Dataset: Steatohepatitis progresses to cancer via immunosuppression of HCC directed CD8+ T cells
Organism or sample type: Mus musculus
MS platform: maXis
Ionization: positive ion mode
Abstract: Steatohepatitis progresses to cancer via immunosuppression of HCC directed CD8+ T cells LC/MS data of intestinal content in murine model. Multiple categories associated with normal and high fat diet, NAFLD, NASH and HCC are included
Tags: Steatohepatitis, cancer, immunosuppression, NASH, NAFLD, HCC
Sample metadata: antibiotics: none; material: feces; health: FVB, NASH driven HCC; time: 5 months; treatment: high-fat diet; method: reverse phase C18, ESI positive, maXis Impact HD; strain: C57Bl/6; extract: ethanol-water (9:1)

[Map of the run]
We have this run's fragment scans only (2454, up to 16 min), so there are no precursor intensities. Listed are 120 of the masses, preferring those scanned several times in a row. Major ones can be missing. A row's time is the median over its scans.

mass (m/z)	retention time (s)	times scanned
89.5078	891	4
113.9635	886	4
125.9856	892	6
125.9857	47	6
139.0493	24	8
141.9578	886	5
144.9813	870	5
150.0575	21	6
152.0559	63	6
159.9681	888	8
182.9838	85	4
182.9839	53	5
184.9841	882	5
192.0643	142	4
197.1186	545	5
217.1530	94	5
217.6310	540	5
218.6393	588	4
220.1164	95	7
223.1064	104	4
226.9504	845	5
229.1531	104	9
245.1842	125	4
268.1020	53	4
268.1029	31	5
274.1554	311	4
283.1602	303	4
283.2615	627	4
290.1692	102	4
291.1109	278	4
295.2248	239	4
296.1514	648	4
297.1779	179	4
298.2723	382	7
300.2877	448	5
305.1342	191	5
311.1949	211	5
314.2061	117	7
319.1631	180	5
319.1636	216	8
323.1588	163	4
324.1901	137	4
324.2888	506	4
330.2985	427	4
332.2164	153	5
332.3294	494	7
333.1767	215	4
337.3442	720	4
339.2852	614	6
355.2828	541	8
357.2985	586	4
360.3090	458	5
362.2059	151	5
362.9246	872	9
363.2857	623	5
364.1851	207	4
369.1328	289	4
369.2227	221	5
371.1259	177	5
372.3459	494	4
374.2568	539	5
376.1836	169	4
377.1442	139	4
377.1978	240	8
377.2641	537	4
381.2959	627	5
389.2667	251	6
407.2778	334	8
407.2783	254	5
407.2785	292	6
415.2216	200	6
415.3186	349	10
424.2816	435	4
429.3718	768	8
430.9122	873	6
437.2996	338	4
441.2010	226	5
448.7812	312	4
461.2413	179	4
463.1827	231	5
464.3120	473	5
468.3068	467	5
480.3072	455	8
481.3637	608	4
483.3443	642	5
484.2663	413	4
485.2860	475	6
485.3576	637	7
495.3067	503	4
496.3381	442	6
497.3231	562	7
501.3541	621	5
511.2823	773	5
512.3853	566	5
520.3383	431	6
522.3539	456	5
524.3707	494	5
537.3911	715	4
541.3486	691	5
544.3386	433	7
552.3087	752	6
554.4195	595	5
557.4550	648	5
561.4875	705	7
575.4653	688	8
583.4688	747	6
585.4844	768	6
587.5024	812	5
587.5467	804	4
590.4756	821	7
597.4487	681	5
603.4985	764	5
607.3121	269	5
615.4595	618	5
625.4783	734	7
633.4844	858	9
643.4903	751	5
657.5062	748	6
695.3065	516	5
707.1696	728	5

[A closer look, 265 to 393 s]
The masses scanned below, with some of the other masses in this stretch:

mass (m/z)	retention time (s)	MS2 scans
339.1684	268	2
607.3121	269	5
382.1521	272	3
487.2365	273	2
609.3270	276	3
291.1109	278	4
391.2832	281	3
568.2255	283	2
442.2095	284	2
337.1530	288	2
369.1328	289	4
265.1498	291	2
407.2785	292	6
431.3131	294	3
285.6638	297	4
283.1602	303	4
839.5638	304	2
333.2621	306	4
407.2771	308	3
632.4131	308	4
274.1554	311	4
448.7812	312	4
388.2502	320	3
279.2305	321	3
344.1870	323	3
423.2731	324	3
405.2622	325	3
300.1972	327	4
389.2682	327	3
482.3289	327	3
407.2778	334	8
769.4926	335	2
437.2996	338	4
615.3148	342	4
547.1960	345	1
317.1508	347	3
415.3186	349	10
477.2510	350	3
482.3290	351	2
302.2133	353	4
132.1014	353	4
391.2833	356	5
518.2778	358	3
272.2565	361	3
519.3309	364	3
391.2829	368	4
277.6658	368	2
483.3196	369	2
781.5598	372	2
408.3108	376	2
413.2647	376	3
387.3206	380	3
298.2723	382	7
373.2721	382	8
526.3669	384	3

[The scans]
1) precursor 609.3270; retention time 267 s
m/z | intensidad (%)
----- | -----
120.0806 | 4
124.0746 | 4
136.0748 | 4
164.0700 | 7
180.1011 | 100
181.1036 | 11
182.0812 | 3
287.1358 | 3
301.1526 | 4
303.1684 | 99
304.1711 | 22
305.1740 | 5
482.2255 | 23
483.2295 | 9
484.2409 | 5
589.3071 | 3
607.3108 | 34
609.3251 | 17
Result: C33H45N4O7+; most likely C33H44N4O7 as [M+H]+. No structure assigned. Class: Tetrapyrroles and derivatives.
Peak formulas, by exact mass: 164.0700 C9H10NO2+; 180.1011 C10H14NO2+; 303.1684 C17H23N2O3+; 609.3251 C33H45N4O7+ precursor

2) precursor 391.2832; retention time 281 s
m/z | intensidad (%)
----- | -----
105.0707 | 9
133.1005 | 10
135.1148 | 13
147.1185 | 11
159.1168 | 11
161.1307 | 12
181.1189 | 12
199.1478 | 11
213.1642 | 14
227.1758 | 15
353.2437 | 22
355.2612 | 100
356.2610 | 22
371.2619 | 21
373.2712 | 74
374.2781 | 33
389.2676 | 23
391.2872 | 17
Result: The ion is C24H39O4+. Class: Steroids and steroid derivatives.
Peak formulas, by exact mass: 105.0707 C8H9+; 133.1005 C10H13+; 135.1148 C10H15+; 159.1168 C12H15+; 161.1307 C12H17+; 199.1478 C15H19+; 213.1642 C16H21+; 227.1758 C17H23+; 355.2612 C24H35O2+ (2 H2O lost); 373.2712 C24H37O3+ (H2O lost)

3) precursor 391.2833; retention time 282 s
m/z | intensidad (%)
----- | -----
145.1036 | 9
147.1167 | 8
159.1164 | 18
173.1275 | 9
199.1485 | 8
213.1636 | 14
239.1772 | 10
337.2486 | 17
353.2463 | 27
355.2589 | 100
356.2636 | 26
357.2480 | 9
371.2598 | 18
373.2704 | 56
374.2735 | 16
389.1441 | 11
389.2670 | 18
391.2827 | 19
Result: The ion is C24H39O4+. Class: Steroids and steroid derivatives.
Peak formulas, by exact mass: 147.1167 C11H15+; 159.1164 C12H15+; 199.1485 C15H19+; 213.1636 C16H21+; 337.2486 C24H33O+ (3 H2O lost); 355.2589 C24H35O2+ (2 H2O lost); 373.2704 C24H37O3+ (H2O lost); 391.2827 C24H39O4+ precursor

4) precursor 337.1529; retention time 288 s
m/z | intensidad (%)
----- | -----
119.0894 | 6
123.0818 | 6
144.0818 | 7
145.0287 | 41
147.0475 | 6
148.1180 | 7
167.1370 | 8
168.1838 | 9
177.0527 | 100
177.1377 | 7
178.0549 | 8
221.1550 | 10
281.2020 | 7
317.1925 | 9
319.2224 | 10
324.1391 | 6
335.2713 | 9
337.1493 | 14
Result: C20H21N2O3+; most likely C20H20N2O3 as [M+H]+. No structure assigned.
Structure candidates for C20H20N2O3 [M+H]+, most likely first: COc1cc(C=CC(=O)NCCc2c[nH]c3ccccc23)ccc1O: 48%; COc1ccc(C=CC(=O)NCCc2c[nH]c3ccccc23)cc1O: 9%; not listed: 43%
Peak formulas, by exact mass: 144.0818 C10H10N+; 145.0287 C9H5O2+; 177.0527 C10H9O3+; 337.1493 C20H21N2O3+ precursor

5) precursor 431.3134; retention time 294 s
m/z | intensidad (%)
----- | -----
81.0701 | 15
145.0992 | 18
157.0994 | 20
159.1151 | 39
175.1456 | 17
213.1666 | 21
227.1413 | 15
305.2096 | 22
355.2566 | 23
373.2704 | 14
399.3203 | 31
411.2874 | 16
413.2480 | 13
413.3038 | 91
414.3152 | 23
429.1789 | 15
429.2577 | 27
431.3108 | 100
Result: The ion is C27H43O4+.
Peak formulas, by exact mass: 81.0701 C6H9+; 145.0992 C11H13+; 157.0994 C12H13+; 159.1151 C12H15+; 175.1456 C13H19+; 227.1413 C16H19O+; 305.2096 C19H29O3+; 373.2704 C24H37O3+ (C3H6O lost); 413.3038 C27H41O3+ (H2O lost); 431.3108 C27H43O4+ precursor

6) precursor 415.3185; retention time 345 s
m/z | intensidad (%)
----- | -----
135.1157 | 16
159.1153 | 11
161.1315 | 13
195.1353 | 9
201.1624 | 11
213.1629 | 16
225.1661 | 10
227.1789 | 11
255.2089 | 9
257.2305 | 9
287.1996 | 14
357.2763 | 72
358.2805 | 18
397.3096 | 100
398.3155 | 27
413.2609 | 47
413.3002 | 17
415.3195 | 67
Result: The ion is C27H43O3+. Class: Steroids and steroid derivatives.
Peak formulas, by exact mass: 135.1157 C10H15+; 159.1153 C12H15+; 161.1315 C12H17+; 195.1353 C12H19O2+; 201.1624 C15H21+; 213.1629 C16H21+; 227.1789 C17H23+; 255.2089 C19H27+; 287.1996 C19H27O2+; 357.2763 C24H37O2+ (C3H6O lost); 397.3096 C27H41O2+ (H2O lost); 415.3195 C27H43O3+ precursor

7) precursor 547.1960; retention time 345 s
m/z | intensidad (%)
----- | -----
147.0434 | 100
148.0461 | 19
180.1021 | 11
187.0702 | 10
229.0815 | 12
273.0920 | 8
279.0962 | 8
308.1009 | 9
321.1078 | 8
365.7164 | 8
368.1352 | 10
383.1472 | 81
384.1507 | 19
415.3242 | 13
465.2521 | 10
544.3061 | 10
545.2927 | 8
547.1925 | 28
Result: The ion is C31H31O9+. This scan alone may not settle the call.
Peak formulas, by exact mass: 147.0434 C9H7O2+; 273.0920 C19H13O2+; 321.1078 C20H17O4+; 383.1472 C22H23O6+; 547.1925 C31H31O9+ precursor

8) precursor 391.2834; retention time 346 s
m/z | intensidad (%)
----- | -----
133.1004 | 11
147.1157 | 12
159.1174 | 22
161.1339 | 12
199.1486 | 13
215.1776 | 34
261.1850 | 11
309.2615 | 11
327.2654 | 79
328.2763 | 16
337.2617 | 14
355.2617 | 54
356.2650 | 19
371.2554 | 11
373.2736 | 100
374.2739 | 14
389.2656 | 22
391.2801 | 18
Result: The ion is C24H39O4+. Class: Steroids and steroid derivatives.
Peak formulas, by exact mass: 133.1004 C10H13+; 147.1157 C11H15+; 159.1174 C12H15+; 199.1486 C15H19+; 215.1776 C16H23+; 261.1850 C17H25O2+; 327.2654 C23H35O+ (CH2O2 + H2O lost); 355.2617 C24H35O2+ (2 H2O lost); 373.2736 C24H37O3+ (H2O lost); 391.2801 C24H39O4+ precursor

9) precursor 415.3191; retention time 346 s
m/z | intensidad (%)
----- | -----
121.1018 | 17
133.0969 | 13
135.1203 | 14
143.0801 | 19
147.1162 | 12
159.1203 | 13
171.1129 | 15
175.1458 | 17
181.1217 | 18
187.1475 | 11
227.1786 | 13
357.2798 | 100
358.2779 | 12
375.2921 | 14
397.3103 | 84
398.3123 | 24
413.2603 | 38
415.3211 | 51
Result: The ion is C27H43O3+. Class: Steroids and steroid derivatives.
Peak formulas, by exact mass: 121.1018 C9H13+; 147.1162 C11H15+; 175.1458 C13H19+; 181.1217 C11H17O2+; 187.1475 C14H19+; 227.1786 C17H23+; 357.2798 C24H37O2+ (C3H6O lost); 397.3103 C27H41O2+ (H2O lost); 415.3211 C27H43O3+ precursor

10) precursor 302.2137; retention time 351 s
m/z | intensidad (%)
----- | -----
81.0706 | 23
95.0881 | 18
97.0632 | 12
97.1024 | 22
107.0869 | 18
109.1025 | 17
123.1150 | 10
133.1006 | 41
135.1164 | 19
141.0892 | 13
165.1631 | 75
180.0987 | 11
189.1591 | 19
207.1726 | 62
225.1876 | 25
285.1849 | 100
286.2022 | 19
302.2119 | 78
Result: The ion is C16H32NO2S+.
Peak formulas, by exact mass: 81.0706 C6H9+; 97.0632 C6H9O+; 97.1024 C7H13+; 123.1150 C9H15+; 133.1006 C10H13+; 135.1164 C10H15+; 141.0892 C8H13O2+; 165.1631 C12H21+; 207.1726 C14H23O+; 285.1849 C16H29O2S+ (NH3 lost); 302.2119 C16H32NO2S+ precursor

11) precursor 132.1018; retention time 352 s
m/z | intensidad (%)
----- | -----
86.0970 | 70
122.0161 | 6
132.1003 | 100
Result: C6H14NO2+; most likely C6H13NO2 as [M+H]+. No structure assigned. Class: Carboxylic acids and derivatives.
Structure candidates for C6H13NO2 [M+H]+, most likely first: Leucine, CC(C)CC(N)C(=O)O: 14%; Isoleucine, CCC(C)C(N)C(=O)O: 6%; not listed: 80%
Peak formulas, by exact mass: 86.0970 C5H12N+ (CH2O2 lost); 132.1003 C6H14NO2+ precursor

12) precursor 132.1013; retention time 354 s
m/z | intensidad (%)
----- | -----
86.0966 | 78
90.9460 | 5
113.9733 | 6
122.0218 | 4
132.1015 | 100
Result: C6H14NO2+; most likely C6H13NO2 as [M+H]+. No structure assigned. Class: Carboxylic acids and derivatives.
Peak formulas, by exact mass: 86.0966 C5H12N+ (CH2O2 lost); 132.1015 C6H14NO2+ precursor

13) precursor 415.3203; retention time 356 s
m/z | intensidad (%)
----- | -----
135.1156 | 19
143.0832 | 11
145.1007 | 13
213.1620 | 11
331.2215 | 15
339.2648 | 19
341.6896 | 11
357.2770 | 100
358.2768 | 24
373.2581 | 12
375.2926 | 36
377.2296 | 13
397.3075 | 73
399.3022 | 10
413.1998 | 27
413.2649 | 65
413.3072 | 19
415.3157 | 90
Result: The ion is C27H43O3+.
Peak formulas, by exact mass: 135.1156 C10H15+; 143.0832 C11H11+; 145.1007 C11H13+; 213.1620 C16H21+; 331.2215 C21H31O3+ (C6H12 lost); 339.2648 C24H35O+ (C3H8O2 lost); 357.2770 C24H37O2+ (C3H6O lost); 397.3075 C27H41O2+ (H2O lost); 415.3157 C27H43O3+ precursor

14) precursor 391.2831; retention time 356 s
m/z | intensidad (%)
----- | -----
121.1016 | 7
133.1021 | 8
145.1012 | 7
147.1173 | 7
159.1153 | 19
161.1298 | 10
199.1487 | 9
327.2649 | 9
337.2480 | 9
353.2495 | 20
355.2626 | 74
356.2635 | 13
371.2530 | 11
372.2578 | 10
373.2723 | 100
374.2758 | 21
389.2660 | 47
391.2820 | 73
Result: The ion is C24H39O4+. Class: Steroids and steroid derivatives.
Peak formulas, by exact mass: 121.1016 C9H13+; 133.1021 C10H13+; 145.1012 C11H13+; 147.1173 C11H15+; 159.1153 C12H15+; 161.1298 C12H17+; 199.1487 C15H19+; 327.2649 C23H35O+ (CH2O2 + H2O lost); 337.2480 C24H33O+ (3 H2O lost); 355.2626 C24H35O2+ (2 H2O lost); 373.2723 C24H37O3+ (H2O lost); 391.2820 C24H39O4+ precursor

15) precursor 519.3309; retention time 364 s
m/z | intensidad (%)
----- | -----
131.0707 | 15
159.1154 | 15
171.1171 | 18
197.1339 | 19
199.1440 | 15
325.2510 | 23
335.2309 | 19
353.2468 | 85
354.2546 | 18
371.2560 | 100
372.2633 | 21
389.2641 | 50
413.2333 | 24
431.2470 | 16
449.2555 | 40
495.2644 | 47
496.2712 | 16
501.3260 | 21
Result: The ion is C30H47O7+. Class: Steroids and steroid derivatives.
Peak formulas, by exact mass: 131.0707 C6H11O3+; 159.1154 C12H15+; 171.1171 C13H15+; 325.2510 C23H33O+; 353.2468 C24H33O2+; 371.2560 C24H35O3+; 389.2641 C24H37O4+; 449.2555 C25H37O7+ (C5H10 lost)

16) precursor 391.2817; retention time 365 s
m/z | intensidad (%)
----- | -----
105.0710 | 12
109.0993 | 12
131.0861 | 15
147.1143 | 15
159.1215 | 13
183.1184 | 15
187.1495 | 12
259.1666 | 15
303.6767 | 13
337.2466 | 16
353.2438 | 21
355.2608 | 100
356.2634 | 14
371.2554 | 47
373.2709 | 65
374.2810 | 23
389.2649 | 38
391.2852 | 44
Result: The ion is C24H39O4+. Class: Steroids and steroid derivatives.
Peak formulas, by exact mass: 105.0710 C8H9+; 109.0993 C8H13+; 131.0861 C10H11+; 147.1143 C11H15+; 259.1666 C17H23O2+; 355.2608 C24H35O2+ (2 H2O lost); 373.2709 C24H37O3+ (H2O lost); 391.2852 C24H39O4+ precursor

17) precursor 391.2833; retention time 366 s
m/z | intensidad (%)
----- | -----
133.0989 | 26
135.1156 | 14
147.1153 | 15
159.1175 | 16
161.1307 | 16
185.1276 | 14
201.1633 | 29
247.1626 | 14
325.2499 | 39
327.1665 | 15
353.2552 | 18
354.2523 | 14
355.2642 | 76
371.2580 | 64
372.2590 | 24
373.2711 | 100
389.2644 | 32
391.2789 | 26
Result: The ion is C24H39O4+. Class: Steroids and steroid derivatives.
Peak formulas, by exact mass: 133.0989 C10H13+; 135.1156 C10H15+; 147.1153 C11H15+; 159.1175 C12H15+; 161.1307 C12H17+; 201.1633 C15H21+; 325.2499 C23H33O+; 355.2642 C24H35O2+ (2 H2O lost); 373.2711 C24H37O3+ (H2O lost); 391.2789 C24H39O4+ precursor

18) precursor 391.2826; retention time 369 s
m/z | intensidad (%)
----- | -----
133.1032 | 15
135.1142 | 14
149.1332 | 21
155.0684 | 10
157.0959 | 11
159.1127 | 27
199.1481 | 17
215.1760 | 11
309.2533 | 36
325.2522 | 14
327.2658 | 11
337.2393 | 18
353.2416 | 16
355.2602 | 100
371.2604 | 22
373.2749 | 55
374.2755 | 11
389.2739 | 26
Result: The ion is C24H39O4+. Class: Steroids and steroid derivatives.
Peak formulas, by exact mass: 149.1332 C11H17+; 155.0684 C8H11O3+; 199.1481 C15H19+; 215.1760 C16H23+; 309.2533 C23H33+; 325.2522 C23H33O+; 327.2658 C23H35O+ (CH2O2 + H2O lost); 337.2393 C20H33O4+ (C4H6 lost); 355.2602 C24H35O2+ (2 H2O lost); 373.2749 C24H37O3+ (H2O lost)

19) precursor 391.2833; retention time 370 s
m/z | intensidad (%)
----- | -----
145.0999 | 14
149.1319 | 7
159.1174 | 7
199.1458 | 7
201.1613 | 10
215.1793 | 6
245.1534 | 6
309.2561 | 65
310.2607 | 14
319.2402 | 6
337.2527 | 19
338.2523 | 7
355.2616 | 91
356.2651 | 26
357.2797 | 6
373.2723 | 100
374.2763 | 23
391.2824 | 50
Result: Tentative: 12-Ketolithocholic acid (C24H38O4, [M+H]+), CC(CCC(=O)O)C1CCC2C3CCC4CC(O)CCC4(C)C3CC(=O)C12C, or a close isomer. Compound class: Lipids and lipid-like molecules / Steroids and steroid derivatives.
Peak formulas, by exact mass: 145.0999 C11H13+; 149.1319 C11H17+; 199.1458 C15H19+; 201.1613 C15H21+; 215.1793 C16H23+; 245.1534 C16H21O2+; 309.2561 C23H33+; 319.2402 C24H31+; 337.2527 C24H33O+ (3 H2O lost); 355.2616 C24H35O2+ (2 H2O lost); 373.2723 C24H37O3+ (H2O lost); 391.2824 C24H39O4+ precursor

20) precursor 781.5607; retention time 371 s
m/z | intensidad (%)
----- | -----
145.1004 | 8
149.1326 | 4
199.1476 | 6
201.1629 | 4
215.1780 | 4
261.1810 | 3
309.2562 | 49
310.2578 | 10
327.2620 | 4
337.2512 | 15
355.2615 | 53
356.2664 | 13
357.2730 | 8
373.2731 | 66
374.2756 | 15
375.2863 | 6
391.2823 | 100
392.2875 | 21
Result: The ion is C48H77O8+. Class: Steroids and steroid derivatives.
Peak formulas, by exact mass: 145.1004 C11H13+; 199.1476 C15H19+; 215.1780 C16H23+; 309.2562 C23H33+; 337.2512 C24H33O+; 355.2615 C24H35O2+; 357.2730 C24H37O2+; 373.2731 C24H37O3+; 375.2863 C24H39O3+; 391.2823 C24H39O4+

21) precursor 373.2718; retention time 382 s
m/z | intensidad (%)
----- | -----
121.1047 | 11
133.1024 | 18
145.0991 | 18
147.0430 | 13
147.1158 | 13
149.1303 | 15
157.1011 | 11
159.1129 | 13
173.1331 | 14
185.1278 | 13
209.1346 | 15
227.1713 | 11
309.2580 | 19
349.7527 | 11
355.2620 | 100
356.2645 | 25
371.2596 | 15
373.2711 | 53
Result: The ion is C24H37O3+. Class: Steroids and steroid derivatives.
Peak formulas, by exact mass: 145.0991 C11H13+; 147.0430 C9H7O2+; 147.1158 C11H15+; 149.1303 C11H17+; 157.1011 C12H13+; 173.1331 C13H17+; 309.2580 C23H33+ (CH2O2 + H2O lost); 355.2620 C24H35O2+ (H2O lost); 373.2711 C24H37O3+ precursor

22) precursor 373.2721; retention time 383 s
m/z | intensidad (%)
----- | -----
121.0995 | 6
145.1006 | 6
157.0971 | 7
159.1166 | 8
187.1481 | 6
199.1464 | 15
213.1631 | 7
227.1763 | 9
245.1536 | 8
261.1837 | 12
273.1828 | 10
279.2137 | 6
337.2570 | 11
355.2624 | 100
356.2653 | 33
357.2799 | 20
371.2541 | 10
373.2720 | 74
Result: The ion is C24H37O3+. Class: Steroids and steroid derivatives.
Peak formulas, by exact mass: 121.0995 C9H13+; 145.1006 C11H13+; 159.1166 C12H15+; 187.1481 C14H19+; 199.1464 C15H19+; 213.1631 C16H21+; 227.1763 C17H23+; 245.1536 C16H21O2+; 261.1837 C17H25O2+; 273.1828 C18H25O2+; 355.2624 C24H35O2+ (H2O lost); 373.2720 C24H37O3+ precursor

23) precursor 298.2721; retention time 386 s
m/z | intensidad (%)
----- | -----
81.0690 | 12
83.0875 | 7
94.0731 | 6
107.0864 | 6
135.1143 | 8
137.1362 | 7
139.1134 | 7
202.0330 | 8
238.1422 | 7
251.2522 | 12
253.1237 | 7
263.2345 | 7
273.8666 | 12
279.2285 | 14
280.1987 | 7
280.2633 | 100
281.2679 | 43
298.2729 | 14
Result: The ion is C18H36NO2+.
Peak formulas, by exact mass: 81.0690 C6H9+; 107.0864 C8H11+; 263.2345 C18H31O+ (H2O + NH3 lost); 280.2633 C18H34NO+ (H2O lost); 298.2729 C18H36NO2+ precursor

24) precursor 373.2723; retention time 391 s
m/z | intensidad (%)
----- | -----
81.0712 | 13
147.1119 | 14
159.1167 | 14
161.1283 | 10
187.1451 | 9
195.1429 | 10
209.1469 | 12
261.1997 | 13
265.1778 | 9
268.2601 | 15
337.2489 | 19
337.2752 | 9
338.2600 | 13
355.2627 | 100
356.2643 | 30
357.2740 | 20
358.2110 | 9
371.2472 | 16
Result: The ion is C24H37O3+.
Peak formulas, by exact mass: 81.0712 C6H9+; 159.1167 C12H15+; 187.1451 C14H19+; 265.1778 C16H25O3+; 337.2489 C24H33O+ (2 H2O lost); 355.2627 C24H35O2+ (H2O lost)

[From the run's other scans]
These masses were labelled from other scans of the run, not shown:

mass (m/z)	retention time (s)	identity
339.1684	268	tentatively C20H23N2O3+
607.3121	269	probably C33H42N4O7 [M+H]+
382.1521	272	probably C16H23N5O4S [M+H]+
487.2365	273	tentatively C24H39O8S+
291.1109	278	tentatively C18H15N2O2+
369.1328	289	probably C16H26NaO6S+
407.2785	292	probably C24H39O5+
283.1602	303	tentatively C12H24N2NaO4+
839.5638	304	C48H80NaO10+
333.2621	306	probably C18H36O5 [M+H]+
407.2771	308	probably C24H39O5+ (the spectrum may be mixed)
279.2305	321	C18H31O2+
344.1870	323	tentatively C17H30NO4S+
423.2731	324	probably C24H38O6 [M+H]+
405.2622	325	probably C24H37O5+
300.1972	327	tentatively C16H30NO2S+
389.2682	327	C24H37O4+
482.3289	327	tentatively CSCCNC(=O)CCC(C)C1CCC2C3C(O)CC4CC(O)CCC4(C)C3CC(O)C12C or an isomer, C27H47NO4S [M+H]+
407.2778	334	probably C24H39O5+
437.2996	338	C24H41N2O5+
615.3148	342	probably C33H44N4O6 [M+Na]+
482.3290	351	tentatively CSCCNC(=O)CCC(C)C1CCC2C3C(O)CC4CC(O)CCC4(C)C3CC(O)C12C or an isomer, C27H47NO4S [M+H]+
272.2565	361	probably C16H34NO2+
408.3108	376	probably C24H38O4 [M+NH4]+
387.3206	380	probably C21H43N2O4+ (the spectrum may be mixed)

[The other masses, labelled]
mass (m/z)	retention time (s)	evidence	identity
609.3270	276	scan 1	probably C33H44N4O7 [M+H]+
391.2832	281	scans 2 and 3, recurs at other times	C24H39O4+ (perhaps background, or a peak's tail)
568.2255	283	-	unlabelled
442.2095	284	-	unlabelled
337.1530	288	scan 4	probably C20H20N2O3 [M+H]+
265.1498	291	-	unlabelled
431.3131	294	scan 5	C27H43O4+
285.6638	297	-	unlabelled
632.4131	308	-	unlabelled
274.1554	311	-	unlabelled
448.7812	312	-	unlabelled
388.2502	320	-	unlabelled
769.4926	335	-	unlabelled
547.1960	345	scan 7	probably C31H31O9+
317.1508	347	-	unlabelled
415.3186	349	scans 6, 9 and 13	C27H43O3+
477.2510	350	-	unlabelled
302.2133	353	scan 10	C16H32NO2S+
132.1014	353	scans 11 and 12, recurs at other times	probably C6H13NO2 [M+H]+ (perhaps background, or a peak's tail)
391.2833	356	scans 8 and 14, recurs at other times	C24H39O4+ (perhaps background, or a peak's tail)
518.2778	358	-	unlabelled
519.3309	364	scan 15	C30H47O7+
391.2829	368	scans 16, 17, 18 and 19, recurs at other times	tentatively 12-Ketolithocholic acid or an isomer, C24H38O4 [M+H]+ (perhaps background, or a peak's tail)
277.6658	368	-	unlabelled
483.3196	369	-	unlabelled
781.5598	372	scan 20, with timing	probably [2M+H]+ of the molecule that gives 408.3108 (C24H38O4)
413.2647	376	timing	probably [M+Na]+ of the molecule that gives 408.3108 (C24H38O4)
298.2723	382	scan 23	C18H36NO2+
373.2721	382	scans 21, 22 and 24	C24H37O3+
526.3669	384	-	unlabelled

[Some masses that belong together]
- At 376 s, 3 masses probably come from one molecule, C24H38O4: 408.3108 [M+NH4]+, 413.2647 [M+Na]+ and 781.5598 [2M+H]+.